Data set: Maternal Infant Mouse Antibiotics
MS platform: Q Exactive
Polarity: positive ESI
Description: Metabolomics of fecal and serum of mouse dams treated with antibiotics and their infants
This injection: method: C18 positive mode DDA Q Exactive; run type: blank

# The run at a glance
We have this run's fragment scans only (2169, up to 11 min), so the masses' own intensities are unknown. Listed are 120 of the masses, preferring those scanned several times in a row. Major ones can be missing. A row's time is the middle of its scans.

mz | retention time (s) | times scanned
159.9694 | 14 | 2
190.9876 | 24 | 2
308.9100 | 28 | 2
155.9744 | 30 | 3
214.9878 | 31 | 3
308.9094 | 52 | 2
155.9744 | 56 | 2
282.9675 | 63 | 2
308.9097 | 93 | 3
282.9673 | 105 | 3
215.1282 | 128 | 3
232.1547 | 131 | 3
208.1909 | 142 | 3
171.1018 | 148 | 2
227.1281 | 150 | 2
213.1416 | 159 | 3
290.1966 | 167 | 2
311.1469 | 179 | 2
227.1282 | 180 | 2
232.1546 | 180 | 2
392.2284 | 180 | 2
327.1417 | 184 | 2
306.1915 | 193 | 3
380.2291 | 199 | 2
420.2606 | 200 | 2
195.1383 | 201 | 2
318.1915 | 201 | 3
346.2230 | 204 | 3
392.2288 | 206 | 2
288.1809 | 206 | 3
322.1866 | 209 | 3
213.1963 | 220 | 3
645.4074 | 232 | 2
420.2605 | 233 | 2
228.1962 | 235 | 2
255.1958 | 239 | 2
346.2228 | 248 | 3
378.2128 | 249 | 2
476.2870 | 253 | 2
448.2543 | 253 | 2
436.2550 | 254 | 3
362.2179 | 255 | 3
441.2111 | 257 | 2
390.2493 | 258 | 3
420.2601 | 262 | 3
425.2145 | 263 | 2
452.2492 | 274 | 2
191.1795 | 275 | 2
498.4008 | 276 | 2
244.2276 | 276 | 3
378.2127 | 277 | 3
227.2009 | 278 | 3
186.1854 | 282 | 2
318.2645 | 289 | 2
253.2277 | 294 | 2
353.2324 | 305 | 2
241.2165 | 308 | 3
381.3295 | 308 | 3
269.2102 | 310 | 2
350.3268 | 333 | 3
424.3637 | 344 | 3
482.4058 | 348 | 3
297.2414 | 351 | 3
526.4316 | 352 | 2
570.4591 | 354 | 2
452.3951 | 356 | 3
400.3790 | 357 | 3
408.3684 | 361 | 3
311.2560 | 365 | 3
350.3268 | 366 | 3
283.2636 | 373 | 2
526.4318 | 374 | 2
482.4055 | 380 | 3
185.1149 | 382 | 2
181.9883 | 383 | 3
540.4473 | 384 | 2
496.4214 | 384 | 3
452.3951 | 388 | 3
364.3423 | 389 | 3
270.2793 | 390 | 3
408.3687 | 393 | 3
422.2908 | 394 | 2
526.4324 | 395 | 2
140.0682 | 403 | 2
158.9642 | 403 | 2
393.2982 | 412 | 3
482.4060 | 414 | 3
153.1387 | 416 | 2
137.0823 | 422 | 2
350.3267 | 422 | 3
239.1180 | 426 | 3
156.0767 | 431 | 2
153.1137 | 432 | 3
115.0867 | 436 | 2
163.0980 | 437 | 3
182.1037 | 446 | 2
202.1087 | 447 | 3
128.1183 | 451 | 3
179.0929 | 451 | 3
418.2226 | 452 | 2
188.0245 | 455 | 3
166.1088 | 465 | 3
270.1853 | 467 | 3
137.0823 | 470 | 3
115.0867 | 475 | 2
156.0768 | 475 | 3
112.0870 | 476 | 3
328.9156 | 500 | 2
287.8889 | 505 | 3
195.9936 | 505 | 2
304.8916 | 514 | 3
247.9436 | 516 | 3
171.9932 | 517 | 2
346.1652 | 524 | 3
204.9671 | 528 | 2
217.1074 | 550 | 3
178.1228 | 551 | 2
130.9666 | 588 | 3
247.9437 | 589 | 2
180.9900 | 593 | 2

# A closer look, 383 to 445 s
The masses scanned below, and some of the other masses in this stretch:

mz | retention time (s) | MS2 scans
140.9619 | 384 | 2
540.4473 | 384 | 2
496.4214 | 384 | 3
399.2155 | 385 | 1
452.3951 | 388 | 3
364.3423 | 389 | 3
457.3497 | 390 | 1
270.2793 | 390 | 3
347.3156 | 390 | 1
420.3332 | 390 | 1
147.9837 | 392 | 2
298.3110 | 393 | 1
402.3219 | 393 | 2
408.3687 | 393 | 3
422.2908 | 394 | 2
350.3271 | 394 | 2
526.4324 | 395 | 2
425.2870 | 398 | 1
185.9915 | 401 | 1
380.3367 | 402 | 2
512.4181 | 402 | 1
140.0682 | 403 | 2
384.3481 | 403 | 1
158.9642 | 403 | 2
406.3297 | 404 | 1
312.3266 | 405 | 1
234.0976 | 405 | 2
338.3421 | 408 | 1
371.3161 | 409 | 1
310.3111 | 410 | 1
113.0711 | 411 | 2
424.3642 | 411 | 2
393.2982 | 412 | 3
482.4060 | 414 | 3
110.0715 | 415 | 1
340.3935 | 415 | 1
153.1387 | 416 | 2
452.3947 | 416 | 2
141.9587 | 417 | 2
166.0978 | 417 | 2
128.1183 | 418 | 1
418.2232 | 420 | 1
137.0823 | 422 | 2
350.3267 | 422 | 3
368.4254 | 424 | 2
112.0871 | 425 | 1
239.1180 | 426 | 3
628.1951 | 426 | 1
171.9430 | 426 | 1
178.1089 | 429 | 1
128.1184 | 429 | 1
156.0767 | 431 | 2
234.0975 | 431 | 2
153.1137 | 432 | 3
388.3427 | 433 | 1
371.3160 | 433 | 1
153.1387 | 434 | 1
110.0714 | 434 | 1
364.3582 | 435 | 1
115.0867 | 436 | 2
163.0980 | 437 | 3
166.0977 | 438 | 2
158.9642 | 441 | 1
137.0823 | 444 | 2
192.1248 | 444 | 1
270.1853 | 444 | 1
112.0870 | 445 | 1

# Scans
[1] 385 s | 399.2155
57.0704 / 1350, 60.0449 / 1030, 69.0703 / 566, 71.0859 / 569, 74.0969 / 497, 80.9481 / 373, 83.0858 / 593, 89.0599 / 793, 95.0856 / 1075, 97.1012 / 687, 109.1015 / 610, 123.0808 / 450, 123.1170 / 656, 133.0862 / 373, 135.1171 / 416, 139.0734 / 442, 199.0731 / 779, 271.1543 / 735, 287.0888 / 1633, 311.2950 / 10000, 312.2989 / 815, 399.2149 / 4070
By mass alone: 123.1170 C9H15+, 109.1015 C8H13+, 97.1012 C7H13+, 95.0856 C7H11+, 89.0599 C4H9O2+, 83.0858 C6H11+, 71.0859 C5H11+, 69.0703 C5H9+, 60.0449 C2H6NO+, 57.0704 C4H9+.

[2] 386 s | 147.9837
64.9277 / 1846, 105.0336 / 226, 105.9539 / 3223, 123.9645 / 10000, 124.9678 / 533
Likely inorganic or metal-containing ion.

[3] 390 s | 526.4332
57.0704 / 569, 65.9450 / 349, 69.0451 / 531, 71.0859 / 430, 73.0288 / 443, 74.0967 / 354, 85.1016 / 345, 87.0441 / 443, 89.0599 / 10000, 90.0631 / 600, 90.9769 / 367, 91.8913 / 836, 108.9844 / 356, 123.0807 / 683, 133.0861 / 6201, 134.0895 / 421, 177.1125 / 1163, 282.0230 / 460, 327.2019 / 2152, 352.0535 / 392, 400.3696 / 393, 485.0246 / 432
Ion C27H60NO8+, likely [M+NH4]+ of C27H56O8; structure open.
Structure candidates for C27H56O8 [M+NH4]+, most likely first:
- CCCCCCCCCCCCCOCCOCCOCCOCCOCCOCCOCCO: 0.19
- CCCCCCCCCCCC(C)OCCOCCOCCOCCOCCOCCOCCO (in silico): 0.10
- none of these: 0.71
Annotated peaks:
- 57.0704: C4H9+
- 71.0859: C5H11+
- 73.0288: C3H5O2+
- 87.0441: C4H7O2+
- 327.2019: C14H31O8+ loss of C13H29N

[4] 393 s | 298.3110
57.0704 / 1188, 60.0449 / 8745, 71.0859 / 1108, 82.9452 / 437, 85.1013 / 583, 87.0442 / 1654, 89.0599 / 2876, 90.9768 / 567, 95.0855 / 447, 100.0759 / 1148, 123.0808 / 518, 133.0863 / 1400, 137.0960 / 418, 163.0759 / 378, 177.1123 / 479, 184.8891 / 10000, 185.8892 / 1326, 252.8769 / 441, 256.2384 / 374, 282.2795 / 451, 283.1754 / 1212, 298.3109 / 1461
Ion C19H40NO+, likely [M+H]+ of C19H39NO; structure open.

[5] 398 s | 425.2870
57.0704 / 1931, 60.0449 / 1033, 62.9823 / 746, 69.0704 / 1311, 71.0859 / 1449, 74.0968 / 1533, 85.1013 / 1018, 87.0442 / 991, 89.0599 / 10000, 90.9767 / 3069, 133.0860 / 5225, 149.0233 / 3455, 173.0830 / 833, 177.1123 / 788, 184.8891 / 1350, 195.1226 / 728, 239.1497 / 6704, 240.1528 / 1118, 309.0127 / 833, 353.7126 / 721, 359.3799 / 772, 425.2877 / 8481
By mass alone: 133.0860 C6H13O3+, 89.0599 C4H9O2+, 87.0442 C4H7O2+, 85.1013 C6H13+, 74.0968 C4H12N+, 71.0859 C5H11+, 69.0704 C5H9+, 60.0449 C2H6NO+, 57.0704 C4H9+. Possible markers: 133.0860 (polyethylene glycol unit), 89.0599 (polyethylene glycol unit).

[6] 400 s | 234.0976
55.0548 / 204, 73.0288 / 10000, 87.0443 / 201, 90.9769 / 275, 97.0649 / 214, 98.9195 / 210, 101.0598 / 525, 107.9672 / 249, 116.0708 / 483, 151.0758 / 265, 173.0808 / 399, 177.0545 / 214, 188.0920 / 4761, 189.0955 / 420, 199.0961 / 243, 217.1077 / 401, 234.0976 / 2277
Ion formula C9H16NO6+; adduct and structure open.
Structure candidates for C9H15NO6 [M+H]+, most likely first:
- 2-[bis(2-formyloxyethyl)amino]ethyl formate, O=COCCN(CCOC=O)CCOC=O: 0.42
- 3-[bis(2-formyloxyethyl)amino]propanoic acid, O=COCCN(CCOC=O)CCC(=O)O: 0.05
- 3-[bis(2-carboxyethyl)amino]propanoic acid, O=C(O)CCN(CCC(=O)O)CCC(=O)O: 0.04
- none of these: 0.49
Annotated peaks:
- 73.0288: C3H5O2+ loss of C6H11NO4
- 101.0598: C5H9O2+ loss of C4H7NO4
- 116.0708: C5H10NO2+ loss of C4H6O4
- 188.0920: C8H14NO4+ loss of CH2O2
- 234.0976: C9H16NO6+ (precursor)

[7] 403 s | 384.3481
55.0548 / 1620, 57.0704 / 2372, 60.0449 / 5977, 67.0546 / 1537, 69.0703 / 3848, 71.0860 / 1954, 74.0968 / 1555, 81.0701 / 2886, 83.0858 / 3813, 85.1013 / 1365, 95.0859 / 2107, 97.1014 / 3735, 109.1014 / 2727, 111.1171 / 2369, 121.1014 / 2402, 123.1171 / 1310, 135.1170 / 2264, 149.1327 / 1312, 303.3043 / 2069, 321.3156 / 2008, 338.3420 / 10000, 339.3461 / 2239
Ion C23H46NO3+, likely [M+H]+ of C23H45NO3; structure open.
Annotated peaks:
- 55.0548: C4H7+
- 57.0704: C4H9+
- 60.0449: C2H6NO+
- 67.0546: C5H7+
- 69.0703: C5H9+
- 71.0860: C5H11+
- 74.0968: C4H12N+
- 81.0701: C6H9+
- 83.0858: C6H11+
- 85.1013: C6H13+
- 95.0859: C7H11+
- 97.1014: C7H13+
- 109.1014: C8H13+
- 111.1171: C8H15+
- 121.1014: C9H13+
- 123.1171: C9H15+
- 135.1170: C10H15+
- 149.1327: C11H17+
- 303.3043: C22H39+
- 321.3156: C22H41O+ loss of CH5NO2
- 338.3420: C22H44NO+ loss of CH2O2

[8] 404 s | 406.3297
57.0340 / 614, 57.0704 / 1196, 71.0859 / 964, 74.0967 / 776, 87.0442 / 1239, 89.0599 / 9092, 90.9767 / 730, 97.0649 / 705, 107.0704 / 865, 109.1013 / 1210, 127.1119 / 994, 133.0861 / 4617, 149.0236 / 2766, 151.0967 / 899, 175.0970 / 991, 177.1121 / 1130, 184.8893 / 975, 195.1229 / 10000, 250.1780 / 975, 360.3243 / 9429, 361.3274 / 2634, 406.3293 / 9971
Appears at about the same time as scan 7, and together they fit one molecule, C23H45NO3, as [M+H]+ there and [M+Na]+ here. So this ion is probably C23H45NNaO3+.
Annotated peaks:
- 57.0340: C3H5O+
- 57.0704: C4H9+
- 71.0859: C5H11+
- 74.0967: C4H12N+
- 87.0442: C4H7O2+
- 97.0649: C6H9O+
- 107.0704: C4H11O3+
- 109.1013: C8H13+
- 127.1119: C8H15O+
- 250.1780: C13H25NNaO2+ loss of C10H20O
- 360.3243: C22H43NNaO+ loss of CH2O2
- 406.3293: C23H45NNaO3+ (precursor)

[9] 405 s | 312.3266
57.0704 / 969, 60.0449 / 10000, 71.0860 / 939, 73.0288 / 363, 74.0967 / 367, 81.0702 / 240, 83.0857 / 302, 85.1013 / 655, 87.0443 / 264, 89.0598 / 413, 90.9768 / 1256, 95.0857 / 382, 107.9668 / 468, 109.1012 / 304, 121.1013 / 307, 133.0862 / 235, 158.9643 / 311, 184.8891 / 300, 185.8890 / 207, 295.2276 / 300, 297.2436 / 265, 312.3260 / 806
Ion C20H42NO+, likely [M+H]+ of C20H41NO; structure open.
Structure candidates for C20H41NO [M+H]+, most likely first:
- N-octadecylacetamide, CCCCCCCCCCCCCCCCCCNC(C)=O: 0.07
- N-octadecan-2-ylacetamide, CCCCCCCCCCCCCCCCC(C)NC(C)=O: 0.05
- none of these: 0.88
Annotated peaks:
- 57.0704: C4H9+
- 60.0449: C2H6NO+
- 71.0860: C5H11+
- 85.1013: C6H13+
- 312.3260: C20H42NO+ (precursor)

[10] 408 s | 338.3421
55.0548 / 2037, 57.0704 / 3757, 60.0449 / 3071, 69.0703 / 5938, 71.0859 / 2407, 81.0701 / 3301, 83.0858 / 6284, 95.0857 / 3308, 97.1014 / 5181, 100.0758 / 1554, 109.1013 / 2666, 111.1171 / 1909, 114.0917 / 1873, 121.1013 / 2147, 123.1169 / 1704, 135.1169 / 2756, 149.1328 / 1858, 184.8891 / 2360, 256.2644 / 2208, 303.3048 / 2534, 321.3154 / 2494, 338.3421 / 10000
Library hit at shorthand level: FA 22:1 amide | C22H43NO | [M+H]+. The chain is known only by its carbons and double bonds.
Annotated peaks:
- 55.0548: C4H7+
- 57.0704: C4H9+
- 69.0703: C5H9+
- 71.0859: C5H11+
- 81.0701: C6H9+
- 83.0858: C6H11+
- 95.0857: C7H11+
- 97.1014: C7H13+
- 100.0758: C5H10NO+
- 109.1013: C8H13+
- 111.1171: C8H15+
- 114.0917: C6H12NO+
- 121.1013: C9H13+
- 123.1169: C9H15+
- 135.1169: C10H15+
- 149.1328: C11H17+
- 303.3048: C22H39+ loss of H2O + NH3
- 321.3154: C22H41O+ loss of NH3
- 338.3421: C22H44NO+ (precursor)

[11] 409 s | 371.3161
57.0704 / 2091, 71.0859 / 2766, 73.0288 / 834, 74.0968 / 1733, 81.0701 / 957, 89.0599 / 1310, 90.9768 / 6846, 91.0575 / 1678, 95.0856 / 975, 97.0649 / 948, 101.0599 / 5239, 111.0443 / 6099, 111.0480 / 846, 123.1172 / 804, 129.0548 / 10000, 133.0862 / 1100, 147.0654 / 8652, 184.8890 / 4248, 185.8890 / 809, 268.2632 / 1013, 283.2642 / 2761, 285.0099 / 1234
Ion formula C22H43O4+; adduct and structure open.
Annotated peaks:
- 57.0704: C4H9+
- 71.0859: C5H11+
- 73.0288: C3H5O2+
- 81.0701: C6H9+
- 95.0856: C7H11+
- 97.0649: C6H9O+
- 101.0599: C5H9O2+
- 111.0443: C6H7O2+
- 123.1172: C9H15+
- 129.0548: C6H9O3+
- 147.0654: C6H11O4+
- 283.2642: C18H35O2+ loss of C4H8O2

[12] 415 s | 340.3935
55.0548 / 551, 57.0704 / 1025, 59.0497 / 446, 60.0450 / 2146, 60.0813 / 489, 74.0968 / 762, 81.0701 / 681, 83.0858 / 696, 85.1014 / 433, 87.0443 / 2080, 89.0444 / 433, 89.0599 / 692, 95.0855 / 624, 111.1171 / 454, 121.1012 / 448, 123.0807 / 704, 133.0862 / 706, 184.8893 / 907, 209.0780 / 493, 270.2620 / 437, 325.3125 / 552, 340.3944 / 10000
By mass alone: 133.0862 C6H13O3+, 121.1012 C9H13+, 111.1171 C8H15+, 95.0855 C7H11+, 89.0599 C4H9O2+, 87.0443 C4H7O2+, 85.1014 C6H13+, 83.0858 C6H11+, 81.0701 C6H9+, 74.0968 C4H12N+, 60.0813 C3H10N+, 60.0450 C2H6NO+, 59.0497 C3H7O+, 57.0704 C4H9+, 55.0548 C4H7+. Possible markers: 133.0862 (polyethylene glycol unit), 89.0599 (polyethylene glycol unit).

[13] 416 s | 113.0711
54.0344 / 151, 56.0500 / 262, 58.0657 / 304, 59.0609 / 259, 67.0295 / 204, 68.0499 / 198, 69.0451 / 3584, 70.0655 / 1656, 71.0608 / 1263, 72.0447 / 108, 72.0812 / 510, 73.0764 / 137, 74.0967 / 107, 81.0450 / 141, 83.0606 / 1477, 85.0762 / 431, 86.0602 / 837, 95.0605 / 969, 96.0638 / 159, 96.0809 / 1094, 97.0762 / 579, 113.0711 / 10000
Ion C5H9N2O+, likely [M+H]+ of C5H8N2O; structure open.
Structure candidates for C5H8N2O [M+H]+, most likely first:
- OCCn1ccnc1: 0.14
- none of these: 0.86
Annotated peaks:
- 54.0344: C3H4N+ loss of C2H5NO
- 56.0500: C3H6N+ loss of C2H3NO
- 58.0657: C3H8N+ loss of C2HNO
- 59.0609: C2H7N2+ loss of C3H2O
- 67.0295: C3H3N2+ loss of C2H6O
- 68.0499: C4H6N+ loss of CH3NO
- 69.0451: C3H5N2+ loss of C2H4O
- 70.0655: C4H8N+ loss of HNCO
- 71.0608: C3H7N2+ loss of C2H2O
- 83.0606: C4H7N2+ loss of CH2O
- 85.0762: C4H9N2+ loss of CO
- 86.0602: C4H8NO+ loss of HCN
- 95.0605: C5H7N2+ loss of H2O
- 113.0711: C5H9N2O+ (precursor)

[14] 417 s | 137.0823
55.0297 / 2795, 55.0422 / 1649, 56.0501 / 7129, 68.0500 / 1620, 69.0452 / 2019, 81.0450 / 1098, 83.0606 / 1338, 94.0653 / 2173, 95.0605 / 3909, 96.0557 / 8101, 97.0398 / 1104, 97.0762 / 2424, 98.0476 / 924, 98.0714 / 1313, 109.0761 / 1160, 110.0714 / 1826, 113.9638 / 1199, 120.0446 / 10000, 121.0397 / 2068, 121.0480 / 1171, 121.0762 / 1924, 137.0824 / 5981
Ion formula C6H9N4+; adduct and structure open.
Annotated peaks:
- 55.0297: C2H3N2+ loss of C4H6N2
- 56.0501: C3H6N+ loss of C3H3N3
- 68.0500: C4H6N+ loss of C2H3N3
- 69.0452: C3H5N2+ loss of C3H4N2
- 81.0450: C4H5N2+ loss of C2H4N2
- 83.0606: C4H7N2+ loss of C2H2N2
- 95.0605: C5H7N2+ loss of CH2N2
- 96.0557: C4H6N3+ loss of C2H3N
- 97.0762: C5H9N2+ loss of CN2
- 98.0714: C4H8N3+ loss of C2HN
- 110.0714: C5H8N3+ loss of HCN
- 137.0824: C6H9N4+ (precursor)

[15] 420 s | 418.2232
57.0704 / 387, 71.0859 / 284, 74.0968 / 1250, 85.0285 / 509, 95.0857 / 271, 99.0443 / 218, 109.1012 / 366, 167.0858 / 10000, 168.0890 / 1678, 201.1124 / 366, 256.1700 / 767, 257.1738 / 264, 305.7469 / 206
Ion formula C23H32NO6+; adduct and structure open.
Annotated peaks:
- 74.0968: C4H12N+
- 85.0285: C4H5O2+
- 167.0858: C13H11+
- 256.1700: C17H22NO+ loss of C6H10O5

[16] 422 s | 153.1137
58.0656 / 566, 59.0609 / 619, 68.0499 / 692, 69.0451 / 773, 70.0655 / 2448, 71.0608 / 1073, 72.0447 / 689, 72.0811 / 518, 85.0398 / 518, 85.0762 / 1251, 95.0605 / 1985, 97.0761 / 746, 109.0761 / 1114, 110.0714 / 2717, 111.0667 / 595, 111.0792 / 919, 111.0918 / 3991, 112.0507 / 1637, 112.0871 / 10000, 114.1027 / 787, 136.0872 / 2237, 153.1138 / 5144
Ion formula C7H13N4+; adduct and structure open.
Annotated peaks:
- 58.0656: C3H8N+ loss of C4H5N3
- 59.0609: C2H7N2+ loss of C5H6N2
- 68.0499: C4H6N+ loss of C3H7N3
- 69.0451: C3H5N2+ loss of C4H8N2
- 70.0655: C4H8N+ loss of C3H5N3
- 71.0608: C3H7N2+ loss of C4H6N2
- 72.0811: C4H10N+ loss of C3H3N3
- 85.0762: C4H9N2+ loss of C3H4N2
- 95.0605: C5H7N2+ loss of C2H6N2
- 97.0761: C5H9N2+ loss of C2H4N2
- 109.0761: C6H9N2+ loss of CH4N2
- 110.0714: C5H8N3+ loss of C2H5N
- 111.0667: C4H7N4+ loss of C3H6
- 111.0918: C6H11N2+ loss of CH2N2
- 112.0871: C5H10N3+ loss of C2H3N
- 114.1027: C5H12N3+ loss of C2HN
- 136.0872: C7H10N3+ loss of NH3
- 153.1138: C7H13N4+ (precursor)

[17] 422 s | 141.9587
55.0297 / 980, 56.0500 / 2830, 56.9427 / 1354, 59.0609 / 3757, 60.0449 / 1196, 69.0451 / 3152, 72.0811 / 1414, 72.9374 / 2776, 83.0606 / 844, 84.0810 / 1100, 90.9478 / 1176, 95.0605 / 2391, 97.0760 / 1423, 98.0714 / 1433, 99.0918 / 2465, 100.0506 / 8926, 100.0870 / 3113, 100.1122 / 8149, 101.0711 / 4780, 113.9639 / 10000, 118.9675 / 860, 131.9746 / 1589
Probably not a sample metabolite as such: iron adduct ion, FeC3H4NO2+. A better scan would help confirm this.

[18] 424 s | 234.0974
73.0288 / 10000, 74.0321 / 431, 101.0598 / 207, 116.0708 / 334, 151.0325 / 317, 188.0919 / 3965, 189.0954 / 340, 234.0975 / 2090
Ion formula C9H16NO6+; adduct and structure open. Likely class: Carboxylic acids and derivatives.
Structure candidates for C9H15NO6 [M+H]+, most likely first:
- 2-[bis(2-formyloxyethyl)amino]ethyl formate, O=COCCN(CCOC=O)CCOC=O: 0.42
- 3-[bis(2-formyloxyethyl)amino]propanoic acid, O=COCCN(CCOC=O)CCC(=O)O: 0.05
- 3-[bis(2-carboxyethyl)amino]propanoic acid, O=C(O)CCN(CCC(=O)O)CCC(=O)O: 0.04
- none of these: 0.49
Annotated peaks:
- 73.0288: C3H5O2+ loss of C6H11NO4
- 188.0919: C8H14NO4+ loss of CH2O2
- 234.0975: C9H16NO6+ (precursor)

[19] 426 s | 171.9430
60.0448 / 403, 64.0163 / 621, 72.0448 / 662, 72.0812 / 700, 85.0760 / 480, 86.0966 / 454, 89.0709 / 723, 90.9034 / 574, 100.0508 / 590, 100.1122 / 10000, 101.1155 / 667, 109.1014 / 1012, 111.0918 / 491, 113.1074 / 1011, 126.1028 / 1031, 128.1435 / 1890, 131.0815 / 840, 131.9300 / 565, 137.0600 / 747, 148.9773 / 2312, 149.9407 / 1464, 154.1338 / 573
No confident match or formula.

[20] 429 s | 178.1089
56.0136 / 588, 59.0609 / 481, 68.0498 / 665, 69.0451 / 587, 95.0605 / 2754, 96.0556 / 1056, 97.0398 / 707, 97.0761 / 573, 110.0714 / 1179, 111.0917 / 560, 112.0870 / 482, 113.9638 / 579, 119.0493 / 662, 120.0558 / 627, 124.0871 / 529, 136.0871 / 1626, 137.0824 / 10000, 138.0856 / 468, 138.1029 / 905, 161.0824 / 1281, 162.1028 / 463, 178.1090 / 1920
Ion formula C8H12N5+; adduct and structure open.
Annotated peaks:
- 59.0609: C2H7N2+ loss of C6H5N3
- 68.0498: C4H6N+ loss of C4H6N4
- 69.0451: C3H5N2+ loss of C5H7N3
- 95.0605: C5H7N2+ loss of C3H5N3
- 96.0556: C4H6N3+ loss of C4H6N2
- 97.0761: C5H9N2+ loss of C3H3N3
- 110.0714: C5H8N3+ loss of C3H4N2
- 111.0917: C6H11N2+ loss of C2HN3
- 112.0870: C5H10N3+ loss of C3H2N2
- 120.0558: C6H6N3+ loss of C2H6N2
- 124.0871: C6H10N3+ loss of C2H2N2
- 136.0871: C7H10N3+ loss of CH2N2
- 137.0824: C6H9N4+ loss of C2H3N
- 138.1029: C7H12N3+ loss of CN2
- 161.0824: C8H9N4+ loss of NH3
- 178.1090: C8H12N5+ (precursor)

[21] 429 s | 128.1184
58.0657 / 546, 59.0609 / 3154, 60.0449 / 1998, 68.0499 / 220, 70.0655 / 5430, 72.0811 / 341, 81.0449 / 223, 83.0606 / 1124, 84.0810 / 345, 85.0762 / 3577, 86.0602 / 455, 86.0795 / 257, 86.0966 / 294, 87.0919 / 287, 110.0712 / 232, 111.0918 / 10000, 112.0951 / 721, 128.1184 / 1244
Ion formula C6H14N3+; adduct and structure open.
Structure candidates for C6H13N3 [M+H]+, most likely first:
- 2-(2-methyl-4,5-dihydroimidazol-1-yl)ethanamine, CC1=NCCN1CCN: 0.10
- none of these: 0.90
Annotated peaks:
- 58.0657: C3H8N+ loss of C3H6N2
- 59.0609: C2H7N2+ loss of C4H7N
- 70.0655: C4H8N+ loss of C2H6N2
- 83.0606: C4H7N2+ loss of C2H7N
- 85.0762: C4H9N2+ loss of C2H5N
- 111.0918: C6H11N2+ loss of NH3
- 128.1184: C6H14N3+ (precursor)

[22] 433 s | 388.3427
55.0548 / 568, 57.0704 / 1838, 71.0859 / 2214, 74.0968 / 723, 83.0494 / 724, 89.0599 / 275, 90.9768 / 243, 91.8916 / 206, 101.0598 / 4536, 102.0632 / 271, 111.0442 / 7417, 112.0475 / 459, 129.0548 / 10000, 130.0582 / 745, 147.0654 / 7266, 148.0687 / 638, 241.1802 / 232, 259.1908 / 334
Best structure, with high confidence: Di(2-ethylhexyl) adipate, CCCCC(CC)COC(=O)CCCCC(=O)OCC(CC)CCCC (C22H42O4, [M+NH4]+).
Structure candidates for C22H42O4 [M+NH4]+, most likely first:
- Di(2-ethylhexyl) adipate, CCCCC(CC)COC(=O)CCCCC(=O)OCC(CC)CCCC: 0.92
- none of these: 0.08
Annotated peaks:
- 55.0548: C4H7+
- 57.0704: C4H9+ (*CCCC)
- 71.0859: C5H11+
- 83.0494: C5H7O+
- 101.0598: C5H9O2+
- 111.0442: C6H7O2+
- 129.0548: C6H9O3+
- 147.0654: C6H11O4+

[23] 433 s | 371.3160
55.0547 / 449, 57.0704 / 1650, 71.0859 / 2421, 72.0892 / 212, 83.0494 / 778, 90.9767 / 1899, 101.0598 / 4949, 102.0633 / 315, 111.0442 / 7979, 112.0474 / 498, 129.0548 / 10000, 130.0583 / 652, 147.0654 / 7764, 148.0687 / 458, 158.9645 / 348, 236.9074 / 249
Elutes with scan 22, and together they fit one molecule, C22H42O4, as [M+NH4]+ there and [M+H]+ here. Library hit: Di(2-ethylhexyl) adipate; C22H42O4; [M+H]+; CCCCC(CC)COC(=O)CCCCC(=O)OCC(CC)CCCC. No standard was run, so an isomer is possible.
Annotated peaks:
- 55.0547: C4H7+
- 57.0704: C4H9+ (*CCCC)
- 71.0859: C5H11+
- 83.0494: C5H7O+
- 101.0598: C5H9O2+
- 111.0442: C6H7O2+
- 129.0548: C6H9O3+
- 147.0654: C6H11O4+

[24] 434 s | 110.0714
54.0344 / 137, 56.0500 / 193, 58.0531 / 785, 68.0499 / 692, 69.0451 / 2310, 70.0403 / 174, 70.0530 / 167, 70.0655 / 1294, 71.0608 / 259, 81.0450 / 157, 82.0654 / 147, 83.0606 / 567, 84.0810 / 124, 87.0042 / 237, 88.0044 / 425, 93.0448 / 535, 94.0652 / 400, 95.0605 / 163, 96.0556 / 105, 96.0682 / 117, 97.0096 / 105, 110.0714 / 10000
Ion formula C5H8N3+; adduct and structure open.
Annotated peaks:
- 54.0344: C3H4N+ loss of C2H4N2
- 56.0500: C3H6N+ loss of C2H2N2
- 68.0499: C4H6N+ loss of CH2N2
- 69.0451: C3H5N2+ loss of C2H3N
- 70.0655: C4H8N+ loss of CN2
- 71.0608: C3H7N2+ loss of C2HN
- 81.0450: C4H5N2+ loss of CH3N
- 83.0606: C4H7N2+ loss of HCN
- 93.0448: C5H5N2+ loss of NH3
- 96.0556: C4H6N3+ loss of CH2
- 110.0714: C5H8N3+ (precursor)

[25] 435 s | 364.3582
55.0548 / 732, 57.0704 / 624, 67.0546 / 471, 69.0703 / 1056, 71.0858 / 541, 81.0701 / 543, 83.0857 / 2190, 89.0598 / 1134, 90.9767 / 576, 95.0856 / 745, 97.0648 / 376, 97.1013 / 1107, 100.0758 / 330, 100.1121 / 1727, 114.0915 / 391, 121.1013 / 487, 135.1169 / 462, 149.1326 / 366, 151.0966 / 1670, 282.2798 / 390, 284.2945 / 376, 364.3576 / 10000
Ion formula C24H46NO+; adduct and structure open.
Annotated peaks:
- 55.0548: C4H7+
- 57.0704: C4H9+
- 67.0546: C5H7+
- 69.0703: C5H9+
- 71.0858: C5H11+
- 81.0701: C6H9+
- 83.0857: C6H11+
- 95.0856: C7H11+
- 97.0648: C6H9O+
- 97.1013: C7H13+
- 100.0758: C5H10NO+
- 100.1121: C6H14N+
- 114.0915: C6H12NO+
- 121.1013: C9H13+
- 135.1169: C10H15+
- 149.1326: C11H17+
- 282.2798: C18H36NO+ loss of C6H10
- 284.2945: C18H38NO+ loss of C6H8
- 364.3576: C24H46NO+ (precursor)

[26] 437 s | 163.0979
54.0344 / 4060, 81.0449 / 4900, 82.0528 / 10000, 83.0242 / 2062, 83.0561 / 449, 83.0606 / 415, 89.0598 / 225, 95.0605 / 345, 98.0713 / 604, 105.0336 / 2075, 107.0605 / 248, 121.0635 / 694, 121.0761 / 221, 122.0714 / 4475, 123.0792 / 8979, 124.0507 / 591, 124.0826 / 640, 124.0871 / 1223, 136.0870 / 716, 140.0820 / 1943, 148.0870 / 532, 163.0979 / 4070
Ion formula C8H11N4+; adduct and structure open.
Annotated peaks:
- 54.0344: C3H4N+ loss of C5H7N3
- 81.0449: C4H5N2+ loss of C4H6N2
- 83.0606: C4H7N2+ loss of C4H4N2
- 98.0713: C4H8N3+ loss of C4H3N
- 122.0714: C6H8N3+ loss of C2H3N
- 124.0871: C6H10N3+ loss of C2HN
- 136.0870: C7H10N3+ loss of HCN
- 163.0979: C8H11N4+ (precursor)

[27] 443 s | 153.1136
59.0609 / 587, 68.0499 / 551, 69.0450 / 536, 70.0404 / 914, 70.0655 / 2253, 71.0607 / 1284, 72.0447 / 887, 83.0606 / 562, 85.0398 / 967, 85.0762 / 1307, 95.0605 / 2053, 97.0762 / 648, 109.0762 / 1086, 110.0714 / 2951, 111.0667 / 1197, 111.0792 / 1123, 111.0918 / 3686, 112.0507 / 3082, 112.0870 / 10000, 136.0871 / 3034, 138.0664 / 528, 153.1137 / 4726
Ion formula C7H13N4+; adduct and structure open.
Annotated peaks:
- 59.0609: C2H7N2+ loss of C5H6N2
- 68.0499: C4H6N+ loss of C3H7N3
- 69.0450: C3H5N2+ loss of C4H8N2
- 70.0655: C4H8N+ loss of C3H5N3
- 71.0607: C3H7N2+ loss of C4H6N2
- 83.0606: C4H7N2+ loss of C3H6N2
- 85.0762: C4H9N2+ loss of C3H4N2
- 95.0605: C5H7N2+ loss of C2H6N2
- 97.0762: C5H9N2+ loss of C2H4N2
- 109.0762: C6H9N2+ loss of CH4N2
- 110.0714: C5H8N3+ loss of C2H5N
- 111.0667: C4H7N4+ loss of C3H6
- 111.0918: C6H11N2+ loss of CH2N2
- 112.0870: C5H10N3+ loss of C2H3N
- 136.0871: C7H10N3+ loss of NH3
- 153.1137: C7H13N4+ (precursor)

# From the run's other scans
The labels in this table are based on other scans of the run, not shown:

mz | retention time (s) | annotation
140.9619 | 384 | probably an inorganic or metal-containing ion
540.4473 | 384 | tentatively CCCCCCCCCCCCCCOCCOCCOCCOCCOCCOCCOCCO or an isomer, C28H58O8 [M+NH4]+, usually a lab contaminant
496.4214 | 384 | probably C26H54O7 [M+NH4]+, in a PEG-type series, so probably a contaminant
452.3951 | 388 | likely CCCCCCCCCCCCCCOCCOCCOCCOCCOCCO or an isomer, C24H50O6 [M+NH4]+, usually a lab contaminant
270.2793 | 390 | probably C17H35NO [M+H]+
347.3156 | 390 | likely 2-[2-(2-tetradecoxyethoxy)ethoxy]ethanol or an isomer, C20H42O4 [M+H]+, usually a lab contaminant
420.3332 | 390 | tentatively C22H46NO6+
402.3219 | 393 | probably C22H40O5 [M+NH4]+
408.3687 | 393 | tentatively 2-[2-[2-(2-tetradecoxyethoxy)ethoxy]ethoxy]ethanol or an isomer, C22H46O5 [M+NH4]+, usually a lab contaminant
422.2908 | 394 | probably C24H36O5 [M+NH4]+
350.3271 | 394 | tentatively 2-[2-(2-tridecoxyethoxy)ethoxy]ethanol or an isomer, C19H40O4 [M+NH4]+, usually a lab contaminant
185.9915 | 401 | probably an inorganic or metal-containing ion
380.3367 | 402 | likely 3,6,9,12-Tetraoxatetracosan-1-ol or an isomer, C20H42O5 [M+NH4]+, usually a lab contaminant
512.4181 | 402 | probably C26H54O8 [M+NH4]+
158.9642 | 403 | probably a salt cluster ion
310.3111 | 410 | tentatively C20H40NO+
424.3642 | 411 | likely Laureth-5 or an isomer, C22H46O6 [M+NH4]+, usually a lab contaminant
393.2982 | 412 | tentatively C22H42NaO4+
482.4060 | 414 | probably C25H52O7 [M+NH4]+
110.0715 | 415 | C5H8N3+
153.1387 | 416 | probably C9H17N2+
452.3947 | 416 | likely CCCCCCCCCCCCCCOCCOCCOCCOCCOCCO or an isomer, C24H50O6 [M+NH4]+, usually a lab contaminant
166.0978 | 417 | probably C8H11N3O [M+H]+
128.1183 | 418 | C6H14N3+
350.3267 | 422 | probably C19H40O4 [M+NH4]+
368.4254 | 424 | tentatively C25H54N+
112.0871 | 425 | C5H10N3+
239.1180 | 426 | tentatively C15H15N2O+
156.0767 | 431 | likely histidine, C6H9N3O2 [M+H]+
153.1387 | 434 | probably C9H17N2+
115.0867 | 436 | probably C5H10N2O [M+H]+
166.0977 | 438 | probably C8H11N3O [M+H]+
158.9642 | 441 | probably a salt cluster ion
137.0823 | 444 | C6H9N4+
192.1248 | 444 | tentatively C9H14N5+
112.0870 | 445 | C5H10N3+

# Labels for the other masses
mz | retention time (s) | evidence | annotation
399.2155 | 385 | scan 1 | unknown
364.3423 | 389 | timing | probably [M+NH4]+ of the molecule that gives 347.3156 (likely 2-[2-(2-tetradecoxyethoxy)ethoxy]ethanol or an isomer), usually a lab contaminant
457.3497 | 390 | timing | probably [M+Na]+ of the molecule that gives 452.3951 (likely CCCCCCCCCCCCCCOCCOCCOCCOCCOCCO or an isomer), usually a lab contaminant
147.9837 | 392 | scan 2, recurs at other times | probably an inorganic or metal-containing ion (perhaps background, or a peak's tail)
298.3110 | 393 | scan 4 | probably C19H39NO [M+H]+
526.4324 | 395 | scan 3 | probably C27H56O8 [M+NH4]+
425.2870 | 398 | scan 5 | unknown
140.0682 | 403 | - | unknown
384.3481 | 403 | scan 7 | probably C23H45NO3 [M+H]+
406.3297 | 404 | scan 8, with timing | probably [M+Na]+ of the molecule that gives 384.3481 (C23H45NO3)
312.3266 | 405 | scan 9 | probably C20H41NO [M+H]+
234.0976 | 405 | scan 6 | C9H16NO6+
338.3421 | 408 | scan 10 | putatively FA 22:1 amide, C22H43NO [M+H]+, usually a lab contaminant
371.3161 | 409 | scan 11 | C22H43O4+
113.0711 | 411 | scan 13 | probably C5H8N2O [M+H]+
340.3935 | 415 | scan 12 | unknown
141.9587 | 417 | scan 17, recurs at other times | probably an iron adduct ion (perhaps background, or a peak's tail)
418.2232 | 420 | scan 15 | C23H32NO6+
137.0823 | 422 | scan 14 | C6H9N4+
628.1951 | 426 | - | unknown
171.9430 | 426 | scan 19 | unknown
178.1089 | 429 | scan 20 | C8H12N5+
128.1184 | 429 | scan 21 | C6H14N3+
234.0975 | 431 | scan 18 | C9H16NO6+
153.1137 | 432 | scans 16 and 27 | C7H13N4+
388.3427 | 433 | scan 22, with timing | probably [M+NH4]+ of the molecule that gives 371.3160 (putatively Di(2-ethylhexyl) adipate), usually a lab contaminant
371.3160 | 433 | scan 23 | putatively Di(2-ethylhexyl) adipate, C22H42O4 [M+H]+, usually a lab contaminant
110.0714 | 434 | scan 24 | C5H8N3+
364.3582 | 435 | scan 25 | C24H46NO+
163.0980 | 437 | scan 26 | C8H11N4+
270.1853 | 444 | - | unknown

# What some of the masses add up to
- At 388 s, 2 masses probably come from one molecule, likely CCCCCCCCCCCCCCOCCOCCOCCOCCOCCO or an isomer (C24H50O6), usually a lab contaminant: 452.3951 [M+NH4]+ and 457.3497 [M+Na]+.
- At 390 s, 2 masses probably come from one molecule, likely 2-[2-(2-tetradecoxyethoxy)ethoxy]ethanol or an isomer (C20H42O4), usually a lab contaminant: 347.3156 [M+H]+ and 364.3423 [M+NH4]+.
- At 403 s, 2 masses probably come from one molecule, C23H45NO3: 384.3481 [M+H]+ and 406.3297 [M+Na]+.
- At 433 s, 2 masses probably come from one molecule, putatively Di(2-ethylhexyl) adipate (C22H42O4), usually a lab contaminant: 371.3160 [M+H]+ and 388.3427 [M+NH4]+.